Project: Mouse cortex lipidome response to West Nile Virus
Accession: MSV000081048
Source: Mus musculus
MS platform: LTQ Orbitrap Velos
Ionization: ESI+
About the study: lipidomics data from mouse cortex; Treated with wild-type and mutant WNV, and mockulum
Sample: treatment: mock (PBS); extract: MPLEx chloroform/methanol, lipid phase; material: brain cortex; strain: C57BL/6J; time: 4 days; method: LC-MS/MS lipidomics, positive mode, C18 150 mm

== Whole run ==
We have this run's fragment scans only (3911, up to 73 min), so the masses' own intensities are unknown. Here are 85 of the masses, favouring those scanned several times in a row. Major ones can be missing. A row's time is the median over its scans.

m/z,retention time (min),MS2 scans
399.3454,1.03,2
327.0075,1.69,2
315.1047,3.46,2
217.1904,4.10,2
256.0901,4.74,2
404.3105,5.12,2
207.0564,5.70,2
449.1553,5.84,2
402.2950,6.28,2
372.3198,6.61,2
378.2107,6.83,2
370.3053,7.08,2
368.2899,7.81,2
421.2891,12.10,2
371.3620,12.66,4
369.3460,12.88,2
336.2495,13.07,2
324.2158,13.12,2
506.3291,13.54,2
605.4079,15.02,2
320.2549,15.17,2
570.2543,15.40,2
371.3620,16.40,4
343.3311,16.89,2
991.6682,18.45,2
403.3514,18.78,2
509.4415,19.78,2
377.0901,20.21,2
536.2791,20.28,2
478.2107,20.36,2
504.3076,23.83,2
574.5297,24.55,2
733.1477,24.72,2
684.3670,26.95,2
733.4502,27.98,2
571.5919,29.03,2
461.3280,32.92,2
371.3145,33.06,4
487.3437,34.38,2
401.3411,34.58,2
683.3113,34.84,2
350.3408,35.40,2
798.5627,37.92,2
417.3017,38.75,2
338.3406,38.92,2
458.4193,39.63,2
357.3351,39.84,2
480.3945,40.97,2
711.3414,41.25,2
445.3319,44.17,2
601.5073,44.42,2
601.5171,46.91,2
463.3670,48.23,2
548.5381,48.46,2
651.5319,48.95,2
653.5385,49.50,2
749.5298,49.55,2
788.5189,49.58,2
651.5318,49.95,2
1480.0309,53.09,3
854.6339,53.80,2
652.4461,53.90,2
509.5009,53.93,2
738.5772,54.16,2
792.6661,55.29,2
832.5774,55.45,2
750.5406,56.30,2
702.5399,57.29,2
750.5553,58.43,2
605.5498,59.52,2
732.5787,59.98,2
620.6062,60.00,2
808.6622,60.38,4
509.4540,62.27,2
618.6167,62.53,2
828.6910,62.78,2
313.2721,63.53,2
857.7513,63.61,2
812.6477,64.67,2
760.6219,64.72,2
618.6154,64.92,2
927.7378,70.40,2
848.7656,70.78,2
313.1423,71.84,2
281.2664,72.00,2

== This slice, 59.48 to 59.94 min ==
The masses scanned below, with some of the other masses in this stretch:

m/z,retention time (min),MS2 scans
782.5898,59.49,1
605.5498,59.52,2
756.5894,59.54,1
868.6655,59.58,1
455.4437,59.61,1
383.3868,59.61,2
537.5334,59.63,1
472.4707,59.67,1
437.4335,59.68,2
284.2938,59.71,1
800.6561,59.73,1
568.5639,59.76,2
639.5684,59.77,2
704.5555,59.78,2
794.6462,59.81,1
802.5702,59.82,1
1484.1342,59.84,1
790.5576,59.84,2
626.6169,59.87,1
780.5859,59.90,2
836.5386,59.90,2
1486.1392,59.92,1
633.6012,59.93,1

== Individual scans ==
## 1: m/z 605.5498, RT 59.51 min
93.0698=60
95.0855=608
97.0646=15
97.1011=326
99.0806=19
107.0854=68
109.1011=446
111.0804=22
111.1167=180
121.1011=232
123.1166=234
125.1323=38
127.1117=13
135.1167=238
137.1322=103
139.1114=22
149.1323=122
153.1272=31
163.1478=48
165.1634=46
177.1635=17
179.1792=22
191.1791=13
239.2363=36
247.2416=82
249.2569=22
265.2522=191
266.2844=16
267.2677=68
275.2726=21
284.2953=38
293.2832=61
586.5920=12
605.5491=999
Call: The ion is C39H73O4+. Confidence 1.00. Class: Glycerolipids.
Assigned peaks:
  93.0698 = C7H9+
  95.0855 = C7H11+
  97.1011 = C7H13+
  107.0854 = C8H11+
  109.1011 = C8H13+
  111.1167 = C8H15+
  121.1011 = C9H13+
  123.1166 = C9H15+
  125.1323 = C9H17+
  135.1167 = C10H15+
  137.1322 = C10H17+
  149.1323 = C11H17+
  153.1272 = C10H17O+
  163.1478 = C12H19+
  165.1634 = C12H21+
  239.2363 = C16H31O+
  247.2416 = C18H31+
  265.2522 = C18H33O+
  267.2677 = C18H35O+
  293.2832 = C20H37O+
  605.5491 = C39H73O4+ precursor

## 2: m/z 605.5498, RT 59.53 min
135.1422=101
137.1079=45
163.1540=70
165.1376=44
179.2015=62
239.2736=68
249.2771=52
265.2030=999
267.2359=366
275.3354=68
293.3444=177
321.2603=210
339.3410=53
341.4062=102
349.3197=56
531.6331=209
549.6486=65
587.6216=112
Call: The ion is C39H73O4+. This scan alone may not settle the call.

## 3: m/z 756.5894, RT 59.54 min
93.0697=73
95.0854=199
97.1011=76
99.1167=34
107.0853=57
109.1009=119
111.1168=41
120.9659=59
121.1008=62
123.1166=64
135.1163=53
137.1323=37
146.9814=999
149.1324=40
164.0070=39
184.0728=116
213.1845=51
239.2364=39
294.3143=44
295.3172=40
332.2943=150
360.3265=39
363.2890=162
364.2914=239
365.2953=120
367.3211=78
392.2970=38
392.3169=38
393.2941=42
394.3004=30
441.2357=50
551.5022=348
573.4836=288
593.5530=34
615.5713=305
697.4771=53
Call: The ion is C43H83NO7P+.

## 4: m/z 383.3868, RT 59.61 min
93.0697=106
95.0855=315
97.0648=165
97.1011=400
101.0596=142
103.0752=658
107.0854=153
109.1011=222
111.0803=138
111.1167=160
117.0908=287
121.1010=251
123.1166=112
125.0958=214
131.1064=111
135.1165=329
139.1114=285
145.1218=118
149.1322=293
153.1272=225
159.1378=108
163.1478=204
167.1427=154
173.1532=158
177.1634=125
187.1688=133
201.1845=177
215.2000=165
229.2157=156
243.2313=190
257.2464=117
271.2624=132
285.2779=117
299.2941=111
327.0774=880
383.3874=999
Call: C25H51O2+; most likely C25H50O2 as [M+H]+. No structure assigned. Confidence 0.87. Class: Fatty Acyls.
Possible structures for C25H50O2 [M+H]+ (probability):
  Methyl tetracosanoate, CCCCCCCCCCCCCCCCCCCCCCCC(=O)OC: 0.38
  not listed: 0.62
Assigned peaks:
  93.0697 = C7H9+
  95.0855 = C7H11+
  97.0648 = C6H9O+
  97.1011 = C7H13+
  101.0596 = C5H9O2+
  103.0752 = C5H11O2+
  107.0854 = C8H11+
  109.1011 = C8H13+
  111.0803 = C7H11O+
  111.1167 = C8H15+
  117.0908 = C6H13O2+
  121.1010 = C9H13+
  123.1166 = C9H15+
  125.0958 = C8H13O+
  131.1064 = C7H15O2+
  135.1165 = C10H15+
  139.1114 = C9H15O+
  145.1218 = C8H17O2+
  149.1322 = C11H17+
  153.1272 = C10H17O+
  159.1378 = C9H19O2+
  163.1478 = C12H19+
  167.1427 = C11H19O+
  173.1532 = C10H21O2+
  177.1634 = C13H21+
  187.1688 = C11H23O2+
  201.1845 = C12H25O2+
  215.2000 = C13H27O2+
  229.2157 = C14H29O2+
  243.2313 = C15H31O2+
  257.2464 = C16H33O2+
  271.2624 = C17H35O2+
  285.2779 = C18H37O2+
  299.2941 = C19H39O2+
  383.3874 = C25H51O2+ precursor

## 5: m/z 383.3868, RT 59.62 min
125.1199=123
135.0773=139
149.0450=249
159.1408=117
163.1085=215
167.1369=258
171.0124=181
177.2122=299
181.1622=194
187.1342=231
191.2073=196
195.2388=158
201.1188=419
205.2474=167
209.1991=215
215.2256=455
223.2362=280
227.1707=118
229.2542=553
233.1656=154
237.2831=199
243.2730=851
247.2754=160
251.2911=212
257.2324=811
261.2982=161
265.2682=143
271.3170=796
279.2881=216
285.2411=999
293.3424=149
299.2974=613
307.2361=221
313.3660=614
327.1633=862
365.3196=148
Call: Ion formula probably C25H51O2+. This scan alone may not settle the call. Some main peaks are unassigned, so the spectrum may be mixed.

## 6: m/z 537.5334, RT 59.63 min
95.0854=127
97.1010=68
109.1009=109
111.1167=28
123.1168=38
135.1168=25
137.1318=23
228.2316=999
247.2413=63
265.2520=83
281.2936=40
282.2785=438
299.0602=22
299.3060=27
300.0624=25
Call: The ion is C34H69N2O2+. Confidence 0.99.
Assigned peaks:
  95.0854 = C7H11+
  97.1010 = C7H13+
  109.1009 = C8H13+
  228.2316 = C14H30NO+
  247.2413 = C18H31+
  265.2520 = C18H33O+
  281.2936 = C18H37N2+
  282.2785 = C18H36NO+

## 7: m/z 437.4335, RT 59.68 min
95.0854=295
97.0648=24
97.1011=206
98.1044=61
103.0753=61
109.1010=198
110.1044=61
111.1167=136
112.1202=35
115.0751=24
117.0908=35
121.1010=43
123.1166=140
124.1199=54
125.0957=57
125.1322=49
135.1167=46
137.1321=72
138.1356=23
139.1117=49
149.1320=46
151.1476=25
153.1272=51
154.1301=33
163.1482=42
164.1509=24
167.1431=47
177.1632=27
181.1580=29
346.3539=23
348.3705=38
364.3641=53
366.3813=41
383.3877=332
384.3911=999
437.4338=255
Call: Small ions: 153.1272 C10H17O+, 137.1321 C10H17+, 123.1166 C9H15+, 111.1167 C8H15+, 109.1010 C8H13+, 103.0753 C5H11O2+, 97.1011 C7H13+, 95.0854 C7H11+. Formula: undetermined. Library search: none.

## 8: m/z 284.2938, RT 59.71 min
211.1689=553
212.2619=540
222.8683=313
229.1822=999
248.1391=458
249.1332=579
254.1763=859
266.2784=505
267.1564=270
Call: The ion is C18H38NO+.

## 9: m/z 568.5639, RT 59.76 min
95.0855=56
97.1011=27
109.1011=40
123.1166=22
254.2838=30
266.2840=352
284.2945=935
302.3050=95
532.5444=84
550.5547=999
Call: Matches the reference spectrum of Cer 36:0;O2: C36H73NO3, ion [M+H]+.
Assigned peaks:
  95.0855 = C7H11+
  97.1011 = C7H13+
  109.1011 = C8H13+
  123.1166 = C9H15+
  254.2838 = C17H36N+
  266.2840 = C18H36N+
  284.2945 = C18H38NO+
  302.3050 = C18H40NO2+
  532.5444 = C36H70NO+
  550.5547 = C36H72NO2+

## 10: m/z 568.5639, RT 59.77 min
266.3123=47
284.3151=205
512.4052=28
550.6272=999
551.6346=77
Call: Ion formula probably C36H74NO3+. Some main peaks are unassigned, so the spectrum may be mixed.

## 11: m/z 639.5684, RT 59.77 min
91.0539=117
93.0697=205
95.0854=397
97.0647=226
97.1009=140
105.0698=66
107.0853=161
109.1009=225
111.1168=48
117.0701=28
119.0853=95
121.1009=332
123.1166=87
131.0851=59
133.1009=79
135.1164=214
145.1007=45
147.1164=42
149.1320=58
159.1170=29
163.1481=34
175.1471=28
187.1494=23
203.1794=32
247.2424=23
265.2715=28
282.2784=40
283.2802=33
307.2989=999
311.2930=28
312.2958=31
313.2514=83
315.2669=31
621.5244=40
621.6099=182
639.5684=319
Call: Ion formula probably C43H75O3+.
Assigned peaks:
  91.0539 = C7H7+
  93.0697 = C7H9+
  95.0854 = C7H11+
  97.0647 = C6H9O+
  97.1009 = C7H13+
  105.0698 = C8H9+
  107.0853 = C8H11+
  109.1009 = C8H13+
  111.1168 = C8H15+
  119.0853 = C9H11+
  121.1009 = C9H13+
  123.1166 = C9H15+
  131.0851 = C10H11+
  133.1009 = C10H13+
  135.1164 = C10H15+
  145.1007 = C11H13+
  147.1164 = C11H15+
  149.1320 = C11H17+
  307.2989 = C21H39O+
  313.2514 = C22H33O+
  639.5684 = C43H75O3+ precursor

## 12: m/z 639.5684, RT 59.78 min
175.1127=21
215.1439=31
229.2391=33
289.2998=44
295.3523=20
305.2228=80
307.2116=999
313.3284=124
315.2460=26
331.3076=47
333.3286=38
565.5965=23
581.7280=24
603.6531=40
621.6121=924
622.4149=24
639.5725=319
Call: Ion formula probably C43H75O3+. This scan alone may not settle the call. Some main peaks are unassigned, so the spectrum may be mixed.

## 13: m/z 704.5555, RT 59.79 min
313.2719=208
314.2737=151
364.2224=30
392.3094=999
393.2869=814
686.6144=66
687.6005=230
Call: The ion is C39H79NO7P+. This scan alone may not settle the call.

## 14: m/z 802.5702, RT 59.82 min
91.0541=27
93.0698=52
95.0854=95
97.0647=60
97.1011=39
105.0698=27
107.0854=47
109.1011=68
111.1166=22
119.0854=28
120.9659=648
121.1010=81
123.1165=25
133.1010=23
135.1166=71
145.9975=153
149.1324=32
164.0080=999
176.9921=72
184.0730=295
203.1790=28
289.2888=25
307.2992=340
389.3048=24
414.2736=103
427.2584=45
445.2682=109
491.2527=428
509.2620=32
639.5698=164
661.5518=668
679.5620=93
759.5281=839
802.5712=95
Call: Ion formula probably C45H82NNaO7P+. Confidence 0.88. Class: Glycerophospholipids.
Assigned peaks:
  93.0698 = C7H9+
  95.0854 = C7H11+
  97.0647 = C6H9O+
  107.0854 = C8H11+
  109.1011 = C8H13+
  121.1010 = C9H13+
  135.1166 = C10H15+
  145.9975 = C2H6NNaO3P+
  164.0080 = C2H8NNaO4P+
  176.9921 = C3H7NaO5P+
  307.2992 = C21H39O+
  414.2736 = C20H42NNaO4P+
  445.2682 = C21H43NaO6P+
  491.2527 = C25H41NaO6P+
  661.5518 = C43H74NaO3+
  759.5281 = C43H77NaO7P+
  802.5712 = C45H82NNaO7P+ precursor

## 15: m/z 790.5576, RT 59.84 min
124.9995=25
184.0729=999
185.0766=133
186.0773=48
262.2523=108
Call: C42H81NO10P+; most likely C42H80NO10P as [M+H]+. No structure assigned. Confidence 0.93. Class: Glycerophospholipids.
Assigned peaks:
  184.0729 = C5H15NO4P+
  262.2523 = C18H32N+

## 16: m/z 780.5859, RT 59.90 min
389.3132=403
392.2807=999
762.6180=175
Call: Ion formula probably C45H83NO7P+. Confidence 0.83. Class: Glycerophospholipids.
Assigned peaks:
  392.2807 = C23H38NO4+

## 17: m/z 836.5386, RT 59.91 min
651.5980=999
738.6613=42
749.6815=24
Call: The ion is C46H79NO10P+. This scan alone may not settle the call.

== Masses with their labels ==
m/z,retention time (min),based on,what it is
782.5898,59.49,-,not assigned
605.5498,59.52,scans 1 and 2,C39H73O4+
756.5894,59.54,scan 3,probably C43H83NO7P+
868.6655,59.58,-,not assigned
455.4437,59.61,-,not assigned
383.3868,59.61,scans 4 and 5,probably C25H50O2 [M+H]+
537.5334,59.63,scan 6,C34H69N2O2+
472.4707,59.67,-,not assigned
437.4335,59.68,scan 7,not assigned
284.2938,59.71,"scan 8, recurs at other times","probably C18H38NO+ (perhaps background, or a peak's tail)"
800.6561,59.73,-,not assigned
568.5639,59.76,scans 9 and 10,"putatively Cer 36:0;O2, C36H73NO3 [M+H]+"
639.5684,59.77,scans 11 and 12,tentatively C43H75O3+
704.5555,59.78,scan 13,probably C39H79NO7P+
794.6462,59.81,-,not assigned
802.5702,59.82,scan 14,tentatively C45H82NNaO7P+
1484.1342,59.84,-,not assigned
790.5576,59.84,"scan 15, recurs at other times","probably C42H80NO10P [M+H]+ (perhaps background, or a peak's tail)"
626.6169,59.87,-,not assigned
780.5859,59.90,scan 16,tentatively C45H83NO7P+
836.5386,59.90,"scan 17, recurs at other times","probably C46H79NO10P+ (perhaps background, or a peak's tail)"
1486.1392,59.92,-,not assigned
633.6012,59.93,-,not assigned